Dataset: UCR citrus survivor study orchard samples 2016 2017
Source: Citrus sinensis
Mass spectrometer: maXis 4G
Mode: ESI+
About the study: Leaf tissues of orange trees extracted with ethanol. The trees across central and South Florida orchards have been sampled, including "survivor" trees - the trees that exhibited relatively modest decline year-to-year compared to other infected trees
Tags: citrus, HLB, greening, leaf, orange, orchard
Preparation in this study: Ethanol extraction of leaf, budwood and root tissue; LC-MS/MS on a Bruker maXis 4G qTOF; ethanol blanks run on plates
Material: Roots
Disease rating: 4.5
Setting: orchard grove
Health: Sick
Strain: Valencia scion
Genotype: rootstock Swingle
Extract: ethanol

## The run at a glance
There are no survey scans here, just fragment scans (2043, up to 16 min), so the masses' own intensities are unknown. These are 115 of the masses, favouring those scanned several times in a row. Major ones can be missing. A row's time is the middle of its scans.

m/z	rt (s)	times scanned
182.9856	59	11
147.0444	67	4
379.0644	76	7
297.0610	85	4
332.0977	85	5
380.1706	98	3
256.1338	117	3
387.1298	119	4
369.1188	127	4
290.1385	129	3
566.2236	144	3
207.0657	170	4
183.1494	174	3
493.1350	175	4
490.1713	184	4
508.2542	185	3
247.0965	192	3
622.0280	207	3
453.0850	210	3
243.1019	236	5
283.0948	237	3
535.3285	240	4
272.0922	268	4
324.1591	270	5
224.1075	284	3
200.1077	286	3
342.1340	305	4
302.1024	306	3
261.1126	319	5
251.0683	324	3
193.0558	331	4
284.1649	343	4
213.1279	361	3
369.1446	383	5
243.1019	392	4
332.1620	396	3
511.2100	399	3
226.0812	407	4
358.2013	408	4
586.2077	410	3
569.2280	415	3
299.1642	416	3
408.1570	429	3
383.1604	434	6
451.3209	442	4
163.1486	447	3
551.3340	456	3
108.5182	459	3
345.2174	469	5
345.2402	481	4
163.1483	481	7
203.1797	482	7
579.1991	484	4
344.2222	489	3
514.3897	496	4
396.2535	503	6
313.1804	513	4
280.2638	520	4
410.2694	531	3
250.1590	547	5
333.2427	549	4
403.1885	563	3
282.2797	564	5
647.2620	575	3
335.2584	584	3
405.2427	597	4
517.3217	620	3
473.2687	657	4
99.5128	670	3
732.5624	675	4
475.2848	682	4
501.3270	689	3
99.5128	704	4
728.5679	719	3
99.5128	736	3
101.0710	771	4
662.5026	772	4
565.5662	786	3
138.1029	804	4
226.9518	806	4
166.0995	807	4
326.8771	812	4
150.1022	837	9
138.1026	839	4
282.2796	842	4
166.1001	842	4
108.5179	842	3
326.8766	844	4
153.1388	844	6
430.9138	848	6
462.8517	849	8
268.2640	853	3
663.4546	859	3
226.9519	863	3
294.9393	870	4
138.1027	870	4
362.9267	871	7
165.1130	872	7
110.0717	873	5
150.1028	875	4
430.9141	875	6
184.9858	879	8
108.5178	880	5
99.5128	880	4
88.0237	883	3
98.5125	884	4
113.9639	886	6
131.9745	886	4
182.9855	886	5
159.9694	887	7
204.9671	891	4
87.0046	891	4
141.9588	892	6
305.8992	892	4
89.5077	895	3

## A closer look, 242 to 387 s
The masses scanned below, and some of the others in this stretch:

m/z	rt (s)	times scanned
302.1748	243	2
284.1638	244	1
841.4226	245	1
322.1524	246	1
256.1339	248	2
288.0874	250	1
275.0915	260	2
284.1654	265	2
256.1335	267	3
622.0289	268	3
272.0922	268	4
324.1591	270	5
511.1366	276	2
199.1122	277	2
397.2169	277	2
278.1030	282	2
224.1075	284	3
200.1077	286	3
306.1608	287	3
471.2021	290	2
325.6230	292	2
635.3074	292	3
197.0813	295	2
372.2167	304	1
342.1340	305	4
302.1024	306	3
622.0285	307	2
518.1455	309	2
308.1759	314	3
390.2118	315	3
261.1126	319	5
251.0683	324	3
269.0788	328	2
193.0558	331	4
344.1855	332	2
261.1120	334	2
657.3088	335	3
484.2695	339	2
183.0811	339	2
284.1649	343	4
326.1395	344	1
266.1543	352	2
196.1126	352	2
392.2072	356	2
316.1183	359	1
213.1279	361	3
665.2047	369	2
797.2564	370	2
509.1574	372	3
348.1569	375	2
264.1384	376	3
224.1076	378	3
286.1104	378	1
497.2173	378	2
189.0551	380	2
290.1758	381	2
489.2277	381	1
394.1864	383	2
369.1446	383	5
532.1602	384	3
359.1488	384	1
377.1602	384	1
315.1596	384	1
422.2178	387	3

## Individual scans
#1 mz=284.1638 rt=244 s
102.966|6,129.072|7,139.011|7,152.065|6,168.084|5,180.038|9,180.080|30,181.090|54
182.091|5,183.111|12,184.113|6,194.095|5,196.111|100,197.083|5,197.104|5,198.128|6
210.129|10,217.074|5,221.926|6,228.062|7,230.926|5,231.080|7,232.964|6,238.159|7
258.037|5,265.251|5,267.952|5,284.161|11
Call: C18H22NO2+; most likely C18H21NO2 as [M+H]+. No structure assigned.
Annotated peaks: 180.080 C13H10N+ | 184.113 C13H14N+ | 194.095 C14H12N+ loss of C4H10O2 | 196.111 C14H14N+ loss of C4H8O2 | 198.128 C14H16N+ loss of C4H6O2 | 210.129 C15H16N+ loss of C3H6O2 | 238.159 C17H20N+ loss of CH2O2 | 284.161 precursor

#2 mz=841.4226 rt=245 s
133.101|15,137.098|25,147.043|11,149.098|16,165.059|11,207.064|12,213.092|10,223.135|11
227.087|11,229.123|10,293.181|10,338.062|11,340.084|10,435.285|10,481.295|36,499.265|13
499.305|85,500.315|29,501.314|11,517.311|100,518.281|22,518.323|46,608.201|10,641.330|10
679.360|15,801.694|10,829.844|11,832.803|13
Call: C42H65O17+; most likely C42H64O17 as [M+H]+. No structure assigned.
Annotated peaks: 133.101 C10H13+ | 147.043 C9H7O2+ | 207.064 C11H11O4+ | 213.092 C14H13O2+ | 223.135 C13H19O3+ | 227.087 C18H11+ | 229.123 C15H17O2+ | 435.285 C29H39O3+ | 481.295 C30H41O5+ | 499.265 C29H39O7+ | 499.305 C30H43O6+ | 517.311 C30H45O7+

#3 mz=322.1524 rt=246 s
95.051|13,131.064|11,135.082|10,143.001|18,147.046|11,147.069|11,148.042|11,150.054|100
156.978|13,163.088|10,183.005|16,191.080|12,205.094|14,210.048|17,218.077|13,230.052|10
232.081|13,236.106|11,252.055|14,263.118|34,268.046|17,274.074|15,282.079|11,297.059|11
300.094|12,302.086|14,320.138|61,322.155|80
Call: Ion formula probably C19H20N3O2+. A better scan would help confirm this.

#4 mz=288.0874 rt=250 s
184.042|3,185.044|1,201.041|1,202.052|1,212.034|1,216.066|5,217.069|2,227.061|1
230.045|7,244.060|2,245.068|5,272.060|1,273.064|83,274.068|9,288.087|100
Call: C15H14NO5+; most likely C15H13NO5 as [M+H]+. No structure assigned.
Annotated peaks: 216.066 C12H10NO3+ loss of C3H4O2 | 230.045 C12H8NO4+ loss of C3H6O | 288.087 precursor

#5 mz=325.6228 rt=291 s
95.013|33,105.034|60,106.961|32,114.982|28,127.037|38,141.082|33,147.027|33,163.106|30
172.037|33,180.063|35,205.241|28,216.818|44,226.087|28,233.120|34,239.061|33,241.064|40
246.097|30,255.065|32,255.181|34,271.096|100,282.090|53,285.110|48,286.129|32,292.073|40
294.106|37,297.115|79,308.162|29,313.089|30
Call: By mass alone: 95.013 C5H3O2+. No formula scored well. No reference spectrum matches.

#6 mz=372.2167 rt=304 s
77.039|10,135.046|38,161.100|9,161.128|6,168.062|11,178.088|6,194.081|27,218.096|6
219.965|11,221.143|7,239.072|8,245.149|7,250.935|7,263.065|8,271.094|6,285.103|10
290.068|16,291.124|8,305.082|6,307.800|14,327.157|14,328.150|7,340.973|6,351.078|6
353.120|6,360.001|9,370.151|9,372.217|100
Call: Ion formula probably C22H30NO4+.

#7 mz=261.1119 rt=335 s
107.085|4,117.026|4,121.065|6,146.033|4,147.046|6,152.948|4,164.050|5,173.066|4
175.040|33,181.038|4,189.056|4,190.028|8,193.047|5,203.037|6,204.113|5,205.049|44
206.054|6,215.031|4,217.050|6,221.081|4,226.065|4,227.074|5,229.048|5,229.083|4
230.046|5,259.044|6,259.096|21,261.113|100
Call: Composition C15H17O4+; not identified further.
Annotated peaks: 107.085 C8H11+ | 121.065 C8H9O+ | 175.040 C10H7O3+ loss of C5H10O | 189.056 C11H9O3+ loss of C4H8O | 205.049 C11H9O4+ loss of C4H8 | 217.050 C12H9O4+ loss of C3H8 | 221.081 C12H13O4+ loss of C3H4 | 261.113 precursor
Chance of each structure for C15H16O4 [M+H]+: 5-hydroxy-7-methoxy-6-(3-methylbut-2-enyl)chromen-2-one, COc1cc2oc(=O)ccc2c(O)c1CC=C(C)C (18%) | something else (82%)

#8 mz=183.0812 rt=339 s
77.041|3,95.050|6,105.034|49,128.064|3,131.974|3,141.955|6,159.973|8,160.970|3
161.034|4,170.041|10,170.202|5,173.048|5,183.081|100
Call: Likely Benzophenone, O=C(c1ccccc1)c1ccccc1 (C13H10O, [M+H]+). Class: Benzene and substituted derivatives.
Annotated peaks: 95.050 C6H7O+ loss of C7H4 | 105.034 C7H5O+ benzoyl | 183.081 precursor
Chance of each structure for C13H10O [M+H]+: Benzophenone, O=C(c1ccccc1)c1ccccc1 (77%) | 1-phenylhepta-3,5-diyn-1-one, CC#CC#CCC(=O)c1ccccc1 (4%) | C=C1C=CC=C1C(=O)c1ccccc1 (in silico) (3%) | something else (16%)

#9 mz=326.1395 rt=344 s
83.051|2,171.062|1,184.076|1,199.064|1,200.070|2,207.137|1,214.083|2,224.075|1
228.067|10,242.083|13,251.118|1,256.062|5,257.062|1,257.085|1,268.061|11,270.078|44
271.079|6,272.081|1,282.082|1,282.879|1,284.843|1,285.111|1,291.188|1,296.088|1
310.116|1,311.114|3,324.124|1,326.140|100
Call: C19H20NO4+; most likely C19H19NO4 as [M+H]+. No structure assigned.
Annotated peaks: 200.070 C12H10NO2+ | 228.067 C13H10NO3+ loss of C6H10O | 242.083 C14H12NO3+ loss of C5H8O | 256.062 C14H10NO4+ loss of C5H10 | 268.061 C15H10NO4+ loss of C4H10 | 270.078 C15H12NO4+ loss of C4H8 | 326.140 precursor
Chance of each structure for C19H19NO4 [M+H]+: Glycocitrine-I, CC(C)=CCc1c(O)cc(O)c2c(=O)c3cccc(O)c3n(C)c12 (6%) | Buxifoliadine C, COc1cc2[nH]c3c(O)cccc3c(=O)c2c(O)c1CC=C(C)C (5%) | something else (89%)

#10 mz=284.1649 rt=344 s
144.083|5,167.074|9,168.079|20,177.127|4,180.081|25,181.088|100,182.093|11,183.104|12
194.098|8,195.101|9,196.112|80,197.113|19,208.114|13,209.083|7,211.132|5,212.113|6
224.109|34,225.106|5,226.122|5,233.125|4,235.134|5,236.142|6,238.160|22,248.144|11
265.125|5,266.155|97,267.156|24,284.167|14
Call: C18H22NO2+; most likely C18H21NO2 as [M+H]+. No structure assigned.
Annotated peaks: 168.079 C12H10N+ | 177.127 C12H17O+ | 180.081 C13H10N+ | 196.112 C14H14N+ loss of C4H8O2 | 224.109 C15H14NO+ loss of C3H8O | 226.122 C15H16NO+ loss of C3H6O | 236.142 C17H18N+ loss of CH4O2 | 238.160 C17H20N+ loss of CH2O2 | 248.144 C18H18N+ loss of 2 H2O | 266.155 C18H20NO+ loss of H2O | 284.167 precursor

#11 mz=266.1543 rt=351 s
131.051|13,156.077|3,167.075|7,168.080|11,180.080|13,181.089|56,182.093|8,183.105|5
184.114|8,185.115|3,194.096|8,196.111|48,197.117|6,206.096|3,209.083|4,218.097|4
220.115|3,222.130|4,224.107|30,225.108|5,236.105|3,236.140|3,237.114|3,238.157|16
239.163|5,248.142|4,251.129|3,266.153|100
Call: Composition C18H20NO+; not identified further.
Annotated peaks: 168.080 C12H10N+ loss of C6H10O | 180.080 C13H10N+ loss of C5H10O | 194.096 C14H12N+ loss of C4H8O | 196.111 C14H14N+ loss of C4H6O | 206.096 C15H12N+ loss of C3H8O | 218.097 C16H12N+ | 224.107 C15H14NO+ loss of C3H6 | 236.105 C16H14NO+ loss of C2H6 | 238.157 C17H20N+ loss of CO | 248.142 C18H18N+ loss of H2O | 266.153 precursor

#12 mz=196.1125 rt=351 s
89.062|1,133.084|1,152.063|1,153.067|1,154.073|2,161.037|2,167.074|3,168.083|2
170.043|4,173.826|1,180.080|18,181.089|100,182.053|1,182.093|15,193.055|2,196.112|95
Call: C14H14N+; most likely C14H13N as [M+H]+. No structure assigned.
Annotated peaks: 180.080 C13H10N+ loss of CH4 | 196.112 precursor

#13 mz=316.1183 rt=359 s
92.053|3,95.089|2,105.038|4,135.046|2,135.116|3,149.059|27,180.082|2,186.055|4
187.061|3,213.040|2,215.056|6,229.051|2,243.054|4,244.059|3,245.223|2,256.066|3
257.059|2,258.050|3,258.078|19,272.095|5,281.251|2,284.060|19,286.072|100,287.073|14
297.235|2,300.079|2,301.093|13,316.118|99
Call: C17H18NO5+; most likely C17H17NO5 as [M+H]+. No structure assigned. Class: Quinolines and derivatives.
Annotated peaks: 149.059 C9H9O2+ | 286.072 C15H12NO5+ loss of C2H6 | 316.118 precursor

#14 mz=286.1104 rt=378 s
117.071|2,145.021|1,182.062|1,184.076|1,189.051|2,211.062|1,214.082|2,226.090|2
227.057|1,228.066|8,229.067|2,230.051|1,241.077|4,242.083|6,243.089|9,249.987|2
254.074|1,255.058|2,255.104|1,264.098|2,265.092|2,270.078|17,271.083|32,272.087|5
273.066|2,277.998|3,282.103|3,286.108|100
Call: C16H16NO4+; most likely C16H15NO4 as [M+H]+. No structure assigned.
Annotated peaks: 117.071 C9H9+ | 184.076 C12H10NO+ | 228.066 C13H10NO3+ loss of C3H6O | 242.083 C14H12NO3+ loss of C2H4O | 270.078 C15H12NO4+ loss of CH4 | 286.108 precursor

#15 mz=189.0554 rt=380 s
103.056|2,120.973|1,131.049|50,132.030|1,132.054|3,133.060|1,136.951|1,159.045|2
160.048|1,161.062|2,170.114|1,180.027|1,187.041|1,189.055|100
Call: Ion formula probably C11H9O3+. A better scan would help confirm this.
Annotated peaks: 131.049 C9H7O+ loss of C2H2O2 | 159.045 C10H7O2+ loss of CH2O | 189.055 precursor

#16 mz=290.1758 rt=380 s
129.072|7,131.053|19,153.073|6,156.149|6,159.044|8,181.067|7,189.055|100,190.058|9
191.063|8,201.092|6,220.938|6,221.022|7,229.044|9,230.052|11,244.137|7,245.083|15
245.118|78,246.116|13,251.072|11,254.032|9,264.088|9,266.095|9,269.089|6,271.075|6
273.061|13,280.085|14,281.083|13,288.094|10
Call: Ion formula probably C17H24NO3+.
Annotated peaks: 159.044 C10H7O2+ | 189.055 C11H9O3+ | 201.092 C13H13O2+ loss of C4H11NO | 245.118 C15H17O3+ loss of C2H7N

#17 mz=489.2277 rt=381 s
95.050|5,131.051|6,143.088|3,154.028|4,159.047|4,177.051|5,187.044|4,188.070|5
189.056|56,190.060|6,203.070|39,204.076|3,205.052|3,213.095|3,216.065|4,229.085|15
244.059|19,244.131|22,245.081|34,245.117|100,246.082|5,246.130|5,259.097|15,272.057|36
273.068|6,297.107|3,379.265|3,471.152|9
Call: Composition C30H33O6+; not identified further.
Annotated peaks: 95.050 C6H7O+ | 189.056 C11H9O3+ | 203.070 C12H11O3+ | 229.085 C14H13O3+ | 245.081 C14H13O4+ | 245.117 C15H17O3+ | 259.097 C15H15O4+

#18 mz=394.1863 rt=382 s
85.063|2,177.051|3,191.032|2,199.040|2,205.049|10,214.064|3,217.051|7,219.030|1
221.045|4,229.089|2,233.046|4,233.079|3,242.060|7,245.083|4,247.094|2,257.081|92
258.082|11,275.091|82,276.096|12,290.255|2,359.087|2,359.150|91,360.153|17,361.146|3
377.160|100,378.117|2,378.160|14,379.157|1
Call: C20H28NO7+; most likely C20H24O7 as [M+NH4]+. No structure assigned. Class: Coumarins and derivatives.
Annotated peaks: 205.049 C11H9O4+ | 275.091 C15H15O5+ | 359.150 C20H23O6+ loss of H2O + NH3 | 377.160 C20H25O7+ loss of NH3
Chance of each structure for C20H24O7 [M+NH4]+: Grandmarin isovalerate, COc1cc2c(c3oc(=O)ccc13)C(O)C(OC(=O)CC(C)C)C(C)(C)O2 (6%) | COc1ccc2ccc(=O)oc2c1C1OC1C(C)(O)COC(=O)CC(C)C (4%) | something else (90%)

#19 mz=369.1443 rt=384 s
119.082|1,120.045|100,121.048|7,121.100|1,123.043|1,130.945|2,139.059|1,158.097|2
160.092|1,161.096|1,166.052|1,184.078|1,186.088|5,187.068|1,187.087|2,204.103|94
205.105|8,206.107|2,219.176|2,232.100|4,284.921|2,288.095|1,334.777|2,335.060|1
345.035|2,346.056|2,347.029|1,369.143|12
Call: C20H21N2O5+; most likely C20H20N2O5 as [M+H]+. No structure assigned.
Annotated peaks: 120.045 C7H6NO+ | 204.103 C12H14NO2+ | 369.143 precursor

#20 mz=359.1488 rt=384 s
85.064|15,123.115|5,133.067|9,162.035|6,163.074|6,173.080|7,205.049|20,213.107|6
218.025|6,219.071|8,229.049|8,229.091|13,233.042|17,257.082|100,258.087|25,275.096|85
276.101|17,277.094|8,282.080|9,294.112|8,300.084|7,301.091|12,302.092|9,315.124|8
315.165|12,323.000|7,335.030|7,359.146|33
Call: Elutes with scan 18, and the two masses fit one molecule, C20H24O7, as [M+NH4]+ there and [M+H-H2O]+ here. So this ion is probably C20H23O6+.

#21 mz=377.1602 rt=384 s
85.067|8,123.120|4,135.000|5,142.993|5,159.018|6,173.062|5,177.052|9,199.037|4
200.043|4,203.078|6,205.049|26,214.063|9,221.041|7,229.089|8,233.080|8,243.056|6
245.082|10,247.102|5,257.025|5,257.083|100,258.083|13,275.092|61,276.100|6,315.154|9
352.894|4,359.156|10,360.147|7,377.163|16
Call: Comes out with scan 18, and the two masses fit one molecule, C20H24O7, as [M+NH4]+ there and [M+H]+ here. The ion is then C20H25O7+.

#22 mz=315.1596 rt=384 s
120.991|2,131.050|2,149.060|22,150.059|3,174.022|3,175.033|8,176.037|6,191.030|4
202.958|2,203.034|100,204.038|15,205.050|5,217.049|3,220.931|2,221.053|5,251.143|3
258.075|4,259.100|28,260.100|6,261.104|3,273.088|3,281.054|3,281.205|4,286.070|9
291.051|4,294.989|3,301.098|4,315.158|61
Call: C19H23O4+; most likely C19H22O4 as [M+H]+. No structure assigned. A better scan would help confirm this.
Annotated peaks: 149.060 C9H9O2+ | 203.034 C11H7O4+ | 205.050 C11H9O4+ | 315.158 precursor
Chance of each structure for C19H22O4 [M+H]+: Eriosemation, CC(C)=CCc1c(O)c(CC=C(C)C)c2occc(=O)c2c1O (31%) | 6,8-dihydroxy-5,7-bis(3-methylbut-2-enyl)chromen-4-one, CC(C)=CCc1c(O)c(CC=C(C)C)c2c(=O)ccoc2c1O (7%) | 6,7-dihydroxy-5,8-bis(3-methylbut-2-enyl)chromen-2-one, CC(C)=CCc1c(O)c(O)c(CC=C(C)C)c2oc(=O)ccc12 (5%) | something else (57%)

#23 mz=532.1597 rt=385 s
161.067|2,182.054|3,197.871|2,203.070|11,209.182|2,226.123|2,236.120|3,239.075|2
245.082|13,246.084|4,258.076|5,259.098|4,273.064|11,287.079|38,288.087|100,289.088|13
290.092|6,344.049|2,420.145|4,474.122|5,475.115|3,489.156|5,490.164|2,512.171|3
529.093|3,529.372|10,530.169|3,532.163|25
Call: C29H26NO9+; most likely C29H25NO9 as [M+H]+. No structure assigned.
Annotated peaks: 203.070 C12H11O3+ | 245.082 C14H13O4+ | 258.076 C14H12NO4+ | 288.087 C15H14NO5+ | 420.145 C24H22NO6+ | 489.156 C28H25O8+ loss of HNCO | 532.163 precursor
Chance of each structure for C29H25NO9 [M+H]+: COc1cc(O)c2c(=O)c3ccc(O)c(OC4c5c(ccc6ccc(=O)oc56)OC(C)(C)C4O)c3n(C)c2c1 (45%) | something else (55%)

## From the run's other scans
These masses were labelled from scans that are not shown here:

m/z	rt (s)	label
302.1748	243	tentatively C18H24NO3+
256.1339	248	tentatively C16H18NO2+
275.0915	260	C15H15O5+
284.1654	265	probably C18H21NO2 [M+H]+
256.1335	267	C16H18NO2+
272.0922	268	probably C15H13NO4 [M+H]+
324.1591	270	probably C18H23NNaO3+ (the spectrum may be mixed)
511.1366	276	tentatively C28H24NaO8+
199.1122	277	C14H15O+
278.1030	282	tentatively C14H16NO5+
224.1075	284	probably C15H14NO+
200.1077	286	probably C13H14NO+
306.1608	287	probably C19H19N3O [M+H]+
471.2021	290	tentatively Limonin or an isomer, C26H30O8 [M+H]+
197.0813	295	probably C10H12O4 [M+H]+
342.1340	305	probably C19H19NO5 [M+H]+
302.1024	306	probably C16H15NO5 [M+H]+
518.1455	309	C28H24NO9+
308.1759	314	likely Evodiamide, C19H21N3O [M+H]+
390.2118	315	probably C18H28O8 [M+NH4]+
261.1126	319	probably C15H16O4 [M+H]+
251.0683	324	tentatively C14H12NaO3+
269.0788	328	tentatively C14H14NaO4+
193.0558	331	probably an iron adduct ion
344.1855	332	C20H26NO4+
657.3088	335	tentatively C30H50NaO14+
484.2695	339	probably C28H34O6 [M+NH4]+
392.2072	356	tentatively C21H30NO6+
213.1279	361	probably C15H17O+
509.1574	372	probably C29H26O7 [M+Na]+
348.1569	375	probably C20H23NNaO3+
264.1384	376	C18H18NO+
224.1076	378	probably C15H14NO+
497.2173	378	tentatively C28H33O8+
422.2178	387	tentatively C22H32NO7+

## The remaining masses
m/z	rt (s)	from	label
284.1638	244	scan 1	probably C18H21NO2 [M+H]+
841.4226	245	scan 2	probably C42H64O17 [M+H]+
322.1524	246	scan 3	tentatively C19H20N3O2+
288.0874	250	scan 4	probably C15H13NO5 [M+H]+
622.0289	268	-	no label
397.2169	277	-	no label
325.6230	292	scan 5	no label
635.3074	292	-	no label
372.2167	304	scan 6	tentatively C22H30NO4+
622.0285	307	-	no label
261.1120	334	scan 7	C15H17O4+
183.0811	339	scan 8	likely Benzophenone, C13H10O [M+H]+, usually a lab contaminant
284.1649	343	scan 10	probably C18H21NO2 [M+H]+
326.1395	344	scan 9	probably C19H19NO4 [M+H]+
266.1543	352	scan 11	C18H20NO+
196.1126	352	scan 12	probably C14H13N [M+H]+
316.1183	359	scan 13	probably C17H17NO5 [M+H]+
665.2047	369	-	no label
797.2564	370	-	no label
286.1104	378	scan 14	probably C16H15NO4 [M+H]+
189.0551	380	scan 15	tentatively C11H9O3+
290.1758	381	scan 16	tentatively C17H24NO3+
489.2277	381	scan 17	C30H33O6+
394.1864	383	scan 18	probably C20H24O7 [M+NH4]+
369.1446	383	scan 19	probably C20H20N2O5 [M+H]+
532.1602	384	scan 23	probably C29H25NO9 [M+H]+
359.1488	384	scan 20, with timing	probably [M+H-H2O]+ of the molecule that gives 394.1864 (C20H24O7)
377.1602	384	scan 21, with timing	probably [M+H]+ of the molecule that gives 394.1864 (C20H24O7)
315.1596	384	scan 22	probably C19H22O4 [M+H]+

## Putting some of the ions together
- At 383 s, 3 masses probably come from one molecule, C20H24O7: 394.1864 [M+NH4]+, 377.1602 [M+H]+ and 359.1488 [M+H-H2O]+.